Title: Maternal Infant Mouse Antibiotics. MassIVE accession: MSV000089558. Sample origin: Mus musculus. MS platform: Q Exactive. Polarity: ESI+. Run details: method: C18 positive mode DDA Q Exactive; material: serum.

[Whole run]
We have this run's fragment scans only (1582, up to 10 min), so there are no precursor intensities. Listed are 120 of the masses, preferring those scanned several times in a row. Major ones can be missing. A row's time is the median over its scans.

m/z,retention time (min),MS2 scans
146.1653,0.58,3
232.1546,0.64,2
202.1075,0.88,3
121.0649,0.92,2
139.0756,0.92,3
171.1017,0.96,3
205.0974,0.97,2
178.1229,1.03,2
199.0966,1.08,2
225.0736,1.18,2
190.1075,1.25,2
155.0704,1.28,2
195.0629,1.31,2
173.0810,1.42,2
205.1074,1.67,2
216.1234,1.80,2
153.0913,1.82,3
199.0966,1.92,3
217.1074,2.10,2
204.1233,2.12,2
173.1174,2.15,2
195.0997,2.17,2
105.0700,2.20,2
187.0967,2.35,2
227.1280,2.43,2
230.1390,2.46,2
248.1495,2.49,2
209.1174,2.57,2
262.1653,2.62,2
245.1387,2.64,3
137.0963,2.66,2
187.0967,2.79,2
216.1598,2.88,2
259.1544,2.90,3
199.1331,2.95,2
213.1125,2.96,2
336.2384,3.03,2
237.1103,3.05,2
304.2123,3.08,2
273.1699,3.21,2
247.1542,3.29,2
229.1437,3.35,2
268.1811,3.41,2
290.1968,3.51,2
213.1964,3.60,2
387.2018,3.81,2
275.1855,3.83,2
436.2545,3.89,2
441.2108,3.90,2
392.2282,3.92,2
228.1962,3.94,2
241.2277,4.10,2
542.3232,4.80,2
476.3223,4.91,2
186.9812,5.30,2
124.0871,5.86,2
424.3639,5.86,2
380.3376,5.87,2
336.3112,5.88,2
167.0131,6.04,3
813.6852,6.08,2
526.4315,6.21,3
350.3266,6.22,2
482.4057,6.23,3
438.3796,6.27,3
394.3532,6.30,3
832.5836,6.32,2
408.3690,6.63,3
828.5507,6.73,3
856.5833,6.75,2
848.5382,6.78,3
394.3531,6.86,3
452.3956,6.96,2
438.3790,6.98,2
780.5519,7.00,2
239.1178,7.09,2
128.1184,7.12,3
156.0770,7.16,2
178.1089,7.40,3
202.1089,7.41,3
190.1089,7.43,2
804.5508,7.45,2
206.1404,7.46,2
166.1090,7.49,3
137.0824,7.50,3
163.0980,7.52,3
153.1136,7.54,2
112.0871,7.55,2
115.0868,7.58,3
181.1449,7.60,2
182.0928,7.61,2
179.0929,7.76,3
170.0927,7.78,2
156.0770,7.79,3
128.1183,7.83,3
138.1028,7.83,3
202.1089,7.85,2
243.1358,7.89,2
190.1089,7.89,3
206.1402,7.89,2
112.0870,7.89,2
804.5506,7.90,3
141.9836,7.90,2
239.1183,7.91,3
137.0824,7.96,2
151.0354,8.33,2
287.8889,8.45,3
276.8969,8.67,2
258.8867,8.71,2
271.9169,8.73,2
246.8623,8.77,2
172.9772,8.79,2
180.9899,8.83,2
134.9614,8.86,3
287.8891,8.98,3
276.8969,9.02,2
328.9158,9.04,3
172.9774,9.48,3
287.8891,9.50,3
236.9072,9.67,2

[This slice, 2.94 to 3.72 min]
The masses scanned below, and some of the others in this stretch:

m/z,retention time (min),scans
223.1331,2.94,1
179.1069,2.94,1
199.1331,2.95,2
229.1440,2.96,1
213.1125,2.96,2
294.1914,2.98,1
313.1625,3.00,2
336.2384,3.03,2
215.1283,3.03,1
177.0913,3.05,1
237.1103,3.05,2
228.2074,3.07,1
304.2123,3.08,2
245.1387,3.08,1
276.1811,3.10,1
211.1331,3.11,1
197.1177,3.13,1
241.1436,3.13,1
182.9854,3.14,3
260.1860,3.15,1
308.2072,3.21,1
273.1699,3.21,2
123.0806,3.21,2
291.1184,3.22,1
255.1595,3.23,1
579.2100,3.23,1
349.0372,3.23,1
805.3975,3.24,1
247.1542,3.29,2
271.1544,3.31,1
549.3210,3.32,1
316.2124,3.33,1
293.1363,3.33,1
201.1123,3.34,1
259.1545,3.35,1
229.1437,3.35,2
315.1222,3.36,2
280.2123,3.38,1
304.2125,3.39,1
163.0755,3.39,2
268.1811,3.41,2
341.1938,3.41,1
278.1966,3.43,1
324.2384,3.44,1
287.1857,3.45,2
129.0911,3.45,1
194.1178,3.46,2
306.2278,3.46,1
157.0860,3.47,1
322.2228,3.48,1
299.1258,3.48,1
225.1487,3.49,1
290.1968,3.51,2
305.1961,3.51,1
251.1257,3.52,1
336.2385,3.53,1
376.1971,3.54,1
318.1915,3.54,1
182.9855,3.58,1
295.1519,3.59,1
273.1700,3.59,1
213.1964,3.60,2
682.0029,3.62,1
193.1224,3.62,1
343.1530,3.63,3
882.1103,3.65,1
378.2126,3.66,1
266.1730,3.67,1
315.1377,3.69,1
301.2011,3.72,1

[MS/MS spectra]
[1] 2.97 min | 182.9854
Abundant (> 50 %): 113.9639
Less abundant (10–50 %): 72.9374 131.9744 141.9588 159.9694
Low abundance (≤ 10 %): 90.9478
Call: Likely inorganic or metal-containing ion. (p = 0.80)

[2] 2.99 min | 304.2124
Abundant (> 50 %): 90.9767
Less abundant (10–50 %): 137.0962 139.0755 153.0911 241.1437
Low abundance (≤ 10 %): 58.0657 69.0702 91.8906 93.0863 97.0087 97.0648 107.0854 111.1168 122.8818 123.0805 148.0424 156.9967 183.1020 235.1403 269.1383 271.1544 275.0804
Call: Ion formula probably C15H30NO5+. This ion alone may not settle the call. Some main peaks are unassigned, so the spectrum may be mixed.

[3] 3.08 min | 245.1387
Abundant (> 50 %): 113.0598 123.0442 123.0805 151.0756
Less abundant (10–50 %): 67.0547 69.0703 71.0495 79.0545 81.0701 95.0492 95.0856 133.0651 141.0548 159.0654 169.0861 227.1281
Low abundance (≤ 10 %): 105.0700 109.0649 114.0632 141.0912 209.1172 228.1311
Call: Ion C12H21O5+, likely [M+H]+ of C12H20O5; structure open. (p = 0.87).
Annotated peaks: 227.1281: C12H19O4+; 209.1172: C12H17O3+; 169.0861: C9H13O3+; 159.0654: C7H11O4+; 151.0756: C9H11O2+; 141.0912: C8H13O2+; 141.0548: C7H9O3+; 133.0651: C9H9O+; 123.0805: C8H11O+; 123.0442: C7H7O2+; 113.0598: C6H9O2+; 109.0649: C7H9O+; 105.0700: C8H9+; 95.0856: C7H11+; 95.0492: C6H7O+; 81.0701: C6H9+; 79.0545: C6H7+; 71.0495: C4H7O+; 69.0703: C5H9+; 67.0547: C5H7+

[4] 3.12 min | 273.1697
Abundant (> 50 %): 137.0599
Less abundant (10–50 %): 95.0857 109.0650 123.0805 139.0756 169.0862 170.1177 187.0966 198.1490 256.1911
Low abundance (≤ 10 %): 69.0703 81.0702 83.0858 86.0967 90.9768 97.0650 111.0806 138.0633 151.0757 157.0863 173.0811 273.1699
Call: Ion C14H25O5+, likely [M+H]+ of C14H24O5; structure open. (p = 0.78).
Annotated peaks: 273.1699: precursor; 187.0966: C9H15O4+; 173.0811: C8H13O4+; 169.0862: C9H13O3+; 157.0863: C8H13O3+; 139.0756: C8H11O2+; 137.0599: C8H9O2+; 123.0805: C8H11O+; 111.0806: C7H11O+; 109.0650: C7H9O+; 97.0650: C6H9O+; 95.0857: C7H11+; 83.0858: C6H11+; 81.0702: C6H9+; 69.0703: C5H9+

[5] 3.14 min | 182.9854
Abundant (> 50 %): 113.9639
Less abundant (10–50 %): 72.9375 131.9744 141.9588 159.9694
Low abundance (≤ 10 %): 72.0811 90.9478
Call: Likely inorganic or metal-containing ion. (p = 0.80)

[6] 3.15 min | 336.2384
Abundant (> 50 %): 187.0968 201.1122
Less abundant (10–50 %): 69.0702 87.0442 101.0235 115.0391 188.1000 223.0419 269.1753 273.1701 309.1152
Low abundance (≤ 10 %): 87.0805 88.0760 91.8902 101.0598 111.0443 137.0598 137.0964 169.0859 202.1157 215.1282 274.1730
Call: Ion formula C16H34NO6+; adduct and structure open. A better scan would help confirm this. Some main peaks are unassigned, so the spectrum may be mixed.

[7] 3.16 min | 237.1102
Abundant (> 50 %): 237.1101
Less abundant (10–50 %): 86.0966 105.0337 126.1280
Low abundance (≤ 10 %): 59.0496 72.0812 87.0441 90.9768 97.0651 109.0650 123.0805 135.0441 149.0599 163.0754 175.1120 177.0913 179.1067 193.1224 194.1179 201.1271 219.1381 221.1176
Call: Fragments with one fitting formula: 123.0805 C8H11O+, 109.0650 C7H9O+, 97.0651 C6H9O+, 87.0441 C4H7O2+, 86.0966 C5H12N+, 72.0812 C4H10N+, 59.0496 C3H7O+. Formula: undetermined. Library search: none.

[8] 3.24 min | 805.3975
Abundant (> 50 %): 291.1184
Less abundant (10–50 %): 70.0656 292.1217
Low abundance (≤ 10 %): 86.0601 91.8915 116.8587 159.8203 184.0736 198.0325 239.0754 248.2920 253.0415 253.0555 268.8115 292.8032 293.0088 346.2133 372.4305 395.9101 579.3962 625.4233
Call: Fragments with one fitting formula: 86.0601 C4H8NO+, 70.0656 C4H8N+. Formula: undetermined. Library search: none.

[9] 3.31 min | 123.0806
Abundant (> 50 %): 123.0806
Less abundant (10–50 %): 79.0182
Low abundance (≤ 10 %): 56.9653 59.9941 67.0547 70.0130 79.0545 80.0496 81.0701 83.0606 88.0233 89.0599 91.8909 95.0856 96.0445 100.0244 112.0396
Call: Ion C8H11O+, likely [M+H]+ of C8H10O; structure open.

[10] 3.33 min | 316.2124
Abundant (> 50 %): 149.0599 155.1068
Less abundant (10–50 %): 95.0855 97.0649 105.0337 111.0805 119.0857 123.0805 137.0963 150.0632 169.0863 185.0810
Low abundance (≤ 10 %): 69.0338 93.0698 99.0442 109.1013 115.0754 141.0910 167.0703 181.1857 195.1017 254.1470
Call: Ion formula probably C16H30NO5+. (p = 0.59).
Annotated peaks: 185.0810: C9H13O4+; 169.0863: C9H13O3+; 167.0703: C9H11O3+; 155.1068: C9H15O2+; 149.0599: C9H9O2+; 141.0910: C8H13O2+; 137.0963: C9H13O+; 123.0805: C8H11O+; 119.0857: C9H11+; 115.0754: C6H11O2+; 111.0805: C7H11O+; 109.1013: C8H13+; 105.0337: C7H5O+; 99.0442: C5H7O2+; 97.0649: C6H9O+; 95.0855: C7H11+; 93.0698: C7H9+; 69.0338: C4H5O+

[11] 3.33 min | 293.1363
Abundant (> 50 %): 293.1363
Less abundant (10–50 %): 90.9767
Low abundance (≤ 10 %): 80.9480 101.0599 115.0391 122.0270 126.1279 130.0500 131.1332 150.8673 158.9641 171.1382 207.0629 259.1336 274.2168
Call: Ion formula C14H22NaO5+; adduct and structure open. This ion alone may not settle the call.

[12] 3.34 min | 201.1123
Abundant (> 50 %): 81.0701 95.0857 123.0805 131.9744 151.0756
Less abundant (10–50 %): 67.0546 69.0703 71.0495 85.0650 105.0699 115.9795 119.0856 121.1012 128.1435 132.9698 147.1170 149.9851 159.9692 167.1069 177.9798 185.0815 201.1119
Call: Ion formula C10H17O4+; adduct and structure open. (p = 0.95).
Annotated peaks: 201.1119: precursor; 185.0815: C9H13O4+; 151.0756: C9H11O2+; 123.0805: C8H11O+; 121.1012: C9H13+; 119.0856: C9H11+; 105.0699: C8H9+; 95.0857: C7H11+; 85.0650: C5H9O+; 81.0701: C6H9+; 71.0495: C4H7O+; 69.0703: C5H9+; 67.0546: C5H7+

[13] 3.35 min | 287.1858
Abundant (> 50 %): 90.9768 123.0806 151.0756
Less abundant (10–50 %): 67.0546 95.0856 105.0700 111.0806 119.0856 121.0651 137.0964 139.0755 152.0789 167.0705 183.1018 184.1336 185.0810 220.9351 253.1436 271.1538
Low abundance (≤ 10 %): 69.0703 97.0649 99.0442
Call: Ion formula probably C15H27O5+. (p = 0.63).
Annotated peaks: 271.1538: C14H23O5+; 253.1436: C14H21O4+; 185.0810: C9H13O4+; 183.1018: C10H15O3+; 151.0756: C9H11O2+; 139.0755: C8H11O2+; 137.0964: C9H13O+; 123.0806: C8H11O+; 121.0651: C8H9O+; 119.0856: C9H11+; 111.0806: C7H11O+; 105.0700: C8H9+; 99.0442: C5H7O2+; 97.0649: C6H9O+; 95.0856: C7H11+; 69.0703: C5H9+; 67.0546: C5H7+

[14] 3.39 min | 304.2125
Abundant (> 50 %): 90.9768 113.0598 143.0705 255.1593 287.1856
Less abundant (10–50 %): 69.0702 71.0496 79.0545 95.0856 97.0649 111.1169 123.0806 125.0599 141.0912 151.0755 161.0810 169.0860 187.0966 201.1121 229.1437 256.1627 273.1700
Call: Ion C15H30NO5+, likely [M+NH4]+ of C15H26O5; structure open. (p = 0.97).
Annotated peaks: 287.1856: C15H27O5+; 273.1700: C14H25O5+; 255.1593: C14H23O4+; 229.1437: C12H21O4+; 201.1121: C10H17O4+; 187.0966: C9H15O4+; 161.0810: C7H13O4+; 151.0755: C9H11O2+; 143.0705: C7H11O3+; 141.0912: C8H13O2+; 125.0599: C7H9O2+; 123.0806: C8H11O+; 113.0598: C6H9O2+; 111.1169: C8H15+; 97.0649: C6H9O+; 95.0856: C7H11+; 79.0545: C6H7+; 71.0496: C4H7O+; 69.0702: C5H9+

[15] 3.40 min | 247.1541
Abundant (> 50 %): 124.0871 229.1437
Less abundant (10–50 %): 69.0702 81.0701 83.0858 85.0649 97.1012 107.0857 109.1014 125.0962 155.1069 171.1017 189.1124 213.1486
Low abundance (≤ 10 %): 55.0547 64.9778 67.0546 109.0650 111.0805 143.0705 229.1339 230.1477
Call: Ion C12H23O5+, likely [M+H]+ of C12H22O5; structure open. (p = 0.93).
Possible structures for C12H22O5 [M+H]+ (probability): 9-(3-hydroxypropoxy)-9-oxononanoic acid, O=C(O)CCCCCCCC(=O)OCCCO 0.45; 9-(2-hydroxypropoxy)-9-oxononanoic acid, CC(O)COC(=O)CCCCCCCC(=O)O 0.07; 9-(2-methoxyethoxy)-9-oxononanoic acid, COCCOC(=O)CCCCCCCC(=O)O 0.04; not listed 0.44
Annotated peaks: 229.1437: C12H21O4+; 189.1124: C9H17O4+; 171.1017: C9H15O3+; 155.1069: C9H15O2+; 143.0705: C7H11O3+; 125.0962: C8H13O+; 111.0805: C7H11O+; 109.1014: C8H13+; 109.0650: C7H9O+; 107.0857: C8H11+; 97.1012: C7H13+; 85.0649: C5H9O+; 83.0858: C6H11+; 81.0701: C6H9+; 69.0702: C5H9+; 67.0546: C5H7+; 55.0547: C4H7+

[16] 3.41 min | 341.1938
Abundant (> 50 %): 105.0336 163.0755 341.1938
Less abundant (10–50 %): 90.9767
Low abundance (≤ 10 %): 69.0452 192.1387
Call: Ion C16H30NaO6+, likely [M+Na]+ of C16H30O6; structure open. This ion alone may not settle the call. (p = 0.89).
Annotated peaks: 341.1938: precursor; 163.0755: C10H11O2+; 105.0336: C7H5O+

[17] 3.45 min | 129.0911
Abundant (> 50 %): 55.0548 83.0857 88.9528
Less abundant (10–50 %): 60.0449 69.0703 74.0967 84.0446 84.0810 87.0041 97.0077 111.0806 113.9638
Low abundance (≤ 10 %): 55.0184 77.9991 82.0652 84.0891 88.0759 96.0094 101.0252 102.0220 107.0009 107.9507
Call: Mass differences fit H2O to 111.0806, CH2O2 to 83.0857, C2H4O2 to 69.0703. Fragments with one fitting formula: 111.0806 C7H11O+, 88.0759 C4H10NO+, 84.0810 C5H10N+, 84.0446 C4H6NO+, 83.0857 C6H11+, 82.0652 C5H8N+, 69.0703 C5H9+, 60.0449 C2H6NO+, 55.0548 C4H7+. Formula: undetermined. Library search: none.

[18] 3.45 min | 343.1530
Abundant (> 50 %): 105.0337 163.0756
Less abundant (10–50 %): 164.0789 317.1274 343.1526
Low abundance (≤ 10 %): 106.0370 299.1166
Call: Tentatively Di(propylene glycol) dibenzoate, CC(COCC(C)OC(=O)c1ccccc1)OC(=O)c1ccccc1 (C20H22O5, [M+H]+). (p = 0.60). Likely class: Benzene and substituted derivatives.
Possible structures for C20H22O5 [M+H]+ (probability): Di(propylene glycol) dibenzoate, CC(COCC(C)OC(=O)c1ccccc1)OC(=O)c1ccccc1 0.60; 2-(2-benzoyloxypropoxy)propyl benzoate, CC(COC(=O)c1ccccc1)OCC(C)OC(=O)c1ccccc1 0.11; 3-(3-benzoyloxypropoxy)propyl benzoate, O=C(OCCCOCCCOC(=O)c1ccccc1)c1ccccc1 0.10; 2-(1-benzoyloxypropan-2-yloxy)propyl benzoate, CC(COC(=O)c1ccccc1)OC(C)COC(=O)c1ccccc1 0.09; not listed 0.10
Annotated peaks: 343.1526: precursor; 163.0756: C10H11O2+; 105.0337: C7H5O+

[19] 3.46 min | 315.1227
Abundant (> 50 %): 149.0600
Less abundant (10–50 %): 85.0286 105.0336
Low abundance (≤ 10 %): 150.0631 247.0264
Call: Likely Diethylene glycol dibenzoate, O=C(OCCOCCOC(=O)c1ccccc1)c1ccccc1 (C18H18O5, [M+H]+). (p = 0.82).
Possible structures for C18H18O5 [M+H]+ (probability): Diethylene glycol dibenzoate, O=C(OCCOCCOC(=O)c1ccccc1)c1ccccc1 0.82; not listed 0.18
Annotated peaks: 149.0600: C9H9O2+; 105.0336: C7H5O+ benzoyl; 85.0286: C4H5O2+

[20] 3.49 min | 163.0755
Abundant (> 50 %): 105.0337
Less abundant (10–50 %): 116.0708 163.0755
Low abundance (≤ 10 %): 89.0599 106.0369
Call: Ion formula C10H11O2+; adduct and structure open. A better scan would help confirm this. (p = 0.95).
Possible structures for C10H10O2 [M+H]+ (probability): Benzoylacetone, CC(=O)CC(=O)c1ccccc1 0.35; Allyl benzoate, C=CCOC(=O)c1ccccc1 0.16; not listed 0.49
Annotated peaks: 163.0755: precursor; 105.0337: C7H5O+

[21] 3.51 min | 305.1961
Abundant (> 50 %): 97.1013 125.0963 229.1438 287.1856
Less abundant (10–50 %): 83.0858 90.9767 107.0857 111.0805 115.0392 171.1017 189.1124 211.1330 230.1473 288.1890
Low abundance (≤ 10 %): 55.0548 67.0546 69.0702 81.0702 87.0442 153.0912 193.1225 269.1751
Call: Tentatively bis(3-hydroxypropyl) nonanedioate, O=C(CCCCCCCC(=O)OCCCO)OCCCO (C15H28O6, [M+H]+). (p = 0.56).
Possible structures for C15H28O6 [M+H]+ (probability): bis(3-hydroxypropyl) nonanedioate, O=C(CCCCCCCC(=O)OCCCO)OCCCO 0.56; bis(2-hydroxypropyl) nonanedioate, CC(O)COC(=O)CCCCCCCC(=O)OCC(C)O 0.05; not listed 0.39
Annotated peaks: 287.1856: C15H27O5+; 269.1751: C15H25O4+; 229.1438: C12H21O4+; 211.1330: C12H19O3+; 193.1225: C12H17O2+; 189.1124: C9H17O4+; 171.1017: C9H15O3+; 153.0912: C9H13O2+; 125.0963: C8H13O+; 115.0392: C5H7O3+; 111.0805: C7H11O+; 107.0857: C8H11+; 97.1013: C7H13+; 87.0442: C4H7O2+; 83.0858: C6H11+; 81.0702: C6H9+; 69.0702: C5H9+; 67.0546: C5H7+; 55.0548: C4H7+

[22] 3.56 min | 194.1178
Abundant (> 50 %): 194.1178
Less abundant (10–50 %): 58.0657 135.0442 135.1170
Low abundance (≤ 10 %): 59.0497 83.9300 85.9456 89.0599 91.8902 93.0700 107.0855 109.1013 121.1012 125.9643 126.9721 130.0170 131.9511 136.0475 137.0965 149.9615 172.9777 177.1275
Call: Ion formula probably C11H16NO2+. (p = 0.66).
Possible structures for C11H16NO2 [M]+ (probability): (3-carboxyphenyl)methyl-trimethylazanium, C[N+](C)(C)Cc1cccc(C(=O)O)c1 0.35; (4-carboxyphenyl)methyl-trimethylazanium, C[N+](C)(C)Cc1ccc(C(=O)O)cc1 0.05; not listed 0.60
Annotated peaks: 194.1178: precursor; 137.0965: C9H13O+; 135.1170: C10H15+; 135.0442: C8H7O2+; 121.1012: C9H13+; 109.1013: C8H13+; 107.0855: C8H11+; 93.0700: C7H9+; 59.0497: C3H7O+; 58.0657: C3H8N+

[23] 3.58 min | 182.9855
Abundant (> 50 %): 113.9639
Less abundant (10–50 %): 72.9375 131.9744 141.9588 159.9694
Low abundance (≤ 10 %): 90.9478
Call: Likely inorganic or metal-containing ion. (p = 0.80)

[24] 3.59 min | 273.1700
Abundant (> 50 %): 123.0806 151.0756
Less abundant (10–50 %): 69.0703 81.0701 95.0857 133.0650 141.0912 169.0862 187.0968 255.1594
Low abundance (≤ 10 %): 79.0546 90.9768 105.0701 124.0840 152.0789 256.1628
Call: Ion formula C14H25O5+; adduct and structure open. (p = 0.99).
Annotated peaks: 255.1594: C14H23O4+; 187.0968: C9H15O4+; 169.0862: C9H13O3+; 141.0912: C8H13O2+; 133.0650: C9H9O+; 123.0806: C8H11O+; 105.0701: C8H9+; 95.0857: C7H11+; 81.0701: C6H9+; 79.0546: C6H7+; 69.0703: C5H9+

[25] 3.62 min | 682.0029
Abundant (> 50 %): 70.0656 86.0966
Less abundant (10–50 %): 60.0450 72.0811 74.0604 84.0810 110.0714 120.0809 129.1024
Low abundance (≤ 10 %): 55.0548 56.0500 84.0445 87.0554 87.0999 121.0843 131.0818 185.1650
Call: Fragments with one fitting formula: 131.0818 C5H11N2O2+, 129.1024 C6H13N2O+, 120.0809 C8H10N+, 110.0714 C5H8N3+, 87.0554 C3H7N2O+, 86.0966 C5H12N+, 84.0810 C5H10N+, 74.0604 C3H8NO+, 72.0811 C4H10N+, 70.0656 C4H8N+, 56.0500 C3H6N+. Formula: undetermined. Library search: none.

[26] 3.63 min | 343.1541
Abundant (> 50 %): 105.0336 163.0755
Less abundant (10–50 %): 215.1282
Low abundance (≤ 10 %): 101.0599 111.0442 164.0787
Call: Tentatively Di(propylene glycol) dibenzoate, CC(COCC(C)OC(=O)c1ccccc1)OC(=O)c1ccccc1 (C20H22O5, [M+H]+). (p = 0.59).
Possible structures for C20H22O5 [M+H]+ (probability): Di(propylene glycol) dibenzoate, CC(COCC(C)OC(=O)c1ccccc1)OC(=O)c1ccccc1 0.59; 2-(2-benzoyloxypropoxy)propyl benzoate, CC(COC(=O)c1ccccc1)OCC(C)OC(=O)c1ccccc1 0.11; 3-(3-benzoyloxypropoxy)propyl benzoate, O=C(OCCCOCCCOC(=O)c1ccccc1)c1ccccc1 0.10; 2-(1-benzoyloxypropan-2-yloxy)propyl benzoate, CC(COC(=O)c1ccccc1)OC(C)COC(=O)c1ccccc1 0.09; not listed 0.11
Annotated peaks: 163.0755: C10H11O2+; 111.0442: C6H7O2+; 105.0336: C7H5O+; 101.0599: C5H9O2+

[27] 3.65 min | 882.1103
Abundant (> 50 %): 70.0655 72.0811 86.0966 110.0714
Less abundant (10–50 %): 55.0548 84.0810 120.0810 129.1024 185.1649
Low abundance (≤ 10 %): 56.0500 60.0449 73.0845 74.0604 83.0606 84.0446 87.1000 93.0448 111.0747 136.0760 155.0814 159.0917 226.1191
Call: Fragments with one fitting formula: 155.0814 C7H11N2O2+, 136.0760 C8H10NO+, 129.1024 C6H13N2O+, 120.0810 C8H10N+, 110.0714 C5H8N3+, 86.0966 C5H12N+, 84.0810 C5H10N+, 84.0446 C4H6NO+, 83.0606 C4H7N2+, 74.0604 C3H8NO+, 72.0811 C4H10N+, 70.0655 C4H8N+, 60.0449 C2H6NO+, 56.0500 C3H6N+, 55.0548 C4H7+. Formula: undetermined. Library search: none.

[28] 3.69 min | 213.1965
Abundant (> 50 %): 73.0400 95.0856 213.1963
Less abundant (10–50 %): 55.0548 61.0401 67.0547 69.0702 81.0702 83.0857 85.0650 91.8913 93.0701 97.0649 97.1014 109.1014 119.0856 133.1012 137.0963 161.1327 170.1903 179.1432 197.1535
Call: Ion C12H25N2O+, likely [M+H]+ of C12H24N2O; structure open. (p = 0.78).
Possible structures for C12H24N2O [M+H]+ (probability): C=CCCCCCCCCCNC(N)=O (in silico) 0.20; not listed 0.80
Annotated peaks: 213.1963: precursor; 170.1903: C11H24N+; 109.1014: C8H13+; 97.1014: C7H13+; 97.0649: C6H9O+; 95.0856: C7H11+; 93.0701: C7H9+; 85.0650: C5H9O+; 83.0857: C6H11+; 81.0702: C6H9+; 73.0400: C2H5N2O+; 69.0702: C5H9+; 67.0547: C5H7+; 55.0548: C4H7+

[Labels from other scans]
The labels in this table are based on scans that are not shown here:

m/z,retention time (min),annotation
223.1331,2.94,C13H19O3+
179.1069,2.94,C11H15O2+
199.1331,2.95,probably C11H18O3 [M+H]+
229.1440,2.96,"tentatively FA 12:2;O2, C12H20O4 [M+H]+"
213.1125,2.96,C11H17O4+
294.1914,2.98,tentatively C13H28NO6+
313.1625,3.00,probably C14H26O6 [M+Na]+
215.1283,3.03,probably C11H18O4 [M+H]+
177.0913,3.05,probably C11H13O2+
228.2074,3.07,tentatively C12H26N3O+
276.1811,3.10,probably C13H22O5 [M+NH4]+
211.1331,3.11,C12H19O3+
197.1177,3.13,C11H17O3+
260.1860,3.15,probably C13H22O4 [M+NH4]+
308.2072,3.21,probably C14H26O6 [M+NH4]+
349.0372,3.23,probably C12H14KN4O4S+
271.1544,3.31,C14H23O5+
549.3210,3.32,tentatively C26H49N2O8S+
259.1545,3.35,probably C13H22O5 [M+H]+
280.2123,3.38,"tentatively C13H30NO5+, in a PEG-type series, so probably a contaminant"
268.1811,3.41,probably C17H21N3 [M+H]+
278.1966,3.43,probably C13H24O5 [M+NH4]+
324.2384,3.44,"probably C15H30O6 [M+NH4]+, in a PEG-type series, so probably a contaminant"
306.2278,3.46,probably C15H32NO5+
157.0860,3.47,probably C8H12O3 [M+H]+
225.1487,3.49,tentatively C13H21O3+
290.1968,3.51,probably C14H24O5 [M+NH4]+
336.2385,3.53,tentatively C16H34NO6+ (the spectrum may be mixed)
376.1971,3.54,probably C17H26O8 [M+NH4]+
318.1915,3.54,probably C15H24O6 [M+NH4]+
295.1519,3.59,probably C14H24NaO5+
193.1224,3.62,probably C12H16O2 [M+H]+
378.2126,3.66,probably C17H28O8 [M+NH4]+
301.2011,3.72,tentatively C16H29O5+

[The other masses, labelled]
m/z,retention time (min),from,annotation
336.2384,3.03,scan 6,probably C16H34NO6+ (the spectrum may be mixed)
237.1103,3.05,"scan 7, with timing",probably [M+Na]+ of the molecule that gives 215.1283 (C11H18O4)
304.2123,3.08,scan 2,tentatively C15H30NO5+ (the spectrum may be mixed)
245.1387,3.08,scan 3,probably C12H20O5 [M+H]+
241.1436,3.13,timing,probably [M+H-H2O]+ of the molecule that gives 276.1811 (C13H22O5)
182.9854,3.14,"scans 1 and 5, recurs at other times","probably an inorganic or metal-containing ion (perhaps background, or a peak's tail)"
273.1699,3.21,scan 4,probably C14H24O5 [M+H]+
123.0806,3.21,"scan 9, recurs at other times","probably C8H10O [M+H]+ (perhaps background, or a peak's tail)"
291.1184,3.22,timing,probably [M+2Na-H]+ of the molecule that gives 247.1542 (C12H22O5)
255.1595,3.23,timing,probably [M+H-H2O]+ of the molecule that gives 273.1699 (C14H24O5)
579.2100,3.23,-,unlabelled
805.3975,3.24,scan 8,unlabelled
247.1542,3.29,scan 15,probably C12H22O5 [M+H]+
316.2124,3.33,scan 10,tentatively C16H30NO5+
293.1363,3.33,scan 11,probably C14H22NaO5+
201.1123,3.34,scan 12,C10H17O4+
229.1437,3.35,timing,probably [M+H-H2O]+ of the molecule that gives 247.1542 (C12H22O5)
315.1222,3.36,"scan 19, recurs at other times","likely Diethylene glycol dibenzoate, C18H18O5 [M+H]+, usually a lab contaminant (perhaps background, or a peak's tail)"
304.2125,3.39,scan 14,probably C15H26O5 [M+NH4]+
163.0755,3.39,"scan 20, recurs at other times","probably C10H11O2+ (perhaps background, or a peak's tail)"
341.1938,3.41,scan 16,probably C16H30O6 [M+Na]+
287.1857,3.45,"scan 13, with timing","probably [M+H-H2O]+ of the molecule that gives 305.1961 (tentatively bis(3-hydroxypropyl) nonanedioate), usually a lab contaminant"
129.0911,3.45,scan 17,unlabelled
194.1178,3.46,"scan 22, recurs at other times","tentatively C11H16NO2+ (perhaps background, or a peak's tail)"
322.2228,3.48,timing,"probably [M+NH4]+ of the molecule that gives 305.1961 (tentatively bis(3-hydroxypropyl) nonanedioate), usually a lab contaminant"
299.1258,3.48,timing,probably [M+K]+ of the molecule that gives 278.1966 (C13H24O5)
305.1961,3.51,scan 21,"tentatively bis(3-hydroxypropyl) nonanedioate, C15H28O6 [M+H]+, usually a lab contaminant"
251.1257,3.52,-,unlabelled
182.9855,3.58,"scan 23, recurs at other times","probably an inorganic or metal-containing ion (perhaps background, or a peak's tail)"
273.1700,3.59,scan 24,C14H25O5+
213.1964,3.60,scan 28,probably C12H24N2O [M+H]+
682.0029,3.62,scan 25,unlabelled
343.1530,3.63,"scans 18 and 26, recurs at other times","tentatively Di(propylene glycol) dibenzoate, C20H22O5 [M+H]+, usually a lab contaminant (perhaps background, or a peak's tail)"
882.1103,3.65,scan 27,unlabelled
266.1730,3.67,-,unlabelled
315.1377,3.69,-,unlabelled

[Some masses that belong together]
- At 3.03 min, 2 masses probably come from one molecule, C11H18O4: 215.1283 [M+H]+ and 237.1103 [M+Na]+.
- At 3.10 min, 2 masses probably come from one molecule, C13H22O5: 276.1811 [M+NH4]+ and 241.1436 [M+H-H2O]+.
- At 3.21 min, 2 masses probably come from one molecule, C14H24O5: 273.1699 [M+H]+ and 255.1595 [M+H-H2O]+.
- At 3.29 min, 3 masses probably come from one molecule, C12H22O5: 247.1542 [M+H]+, 229.1437 [M+H-H2O]+ and 291.1184 [M+2Na-H]+.
- At 3.43 min, 2 masses probably come from one molecule, C13H24O5: 278.1966 [M+NH4]+ and 299.1258 [M+K]+.
- At 3.51 min, 3 masses probably come from one molecule, tentatively bis(3-hydroxypropyl) nonanedioate (C15H28O6), usually a lab contaminant: 305.1961 [M+H]+, 322.2228 [M+NH4]+ and 287.1857 [M+H-H2O]+.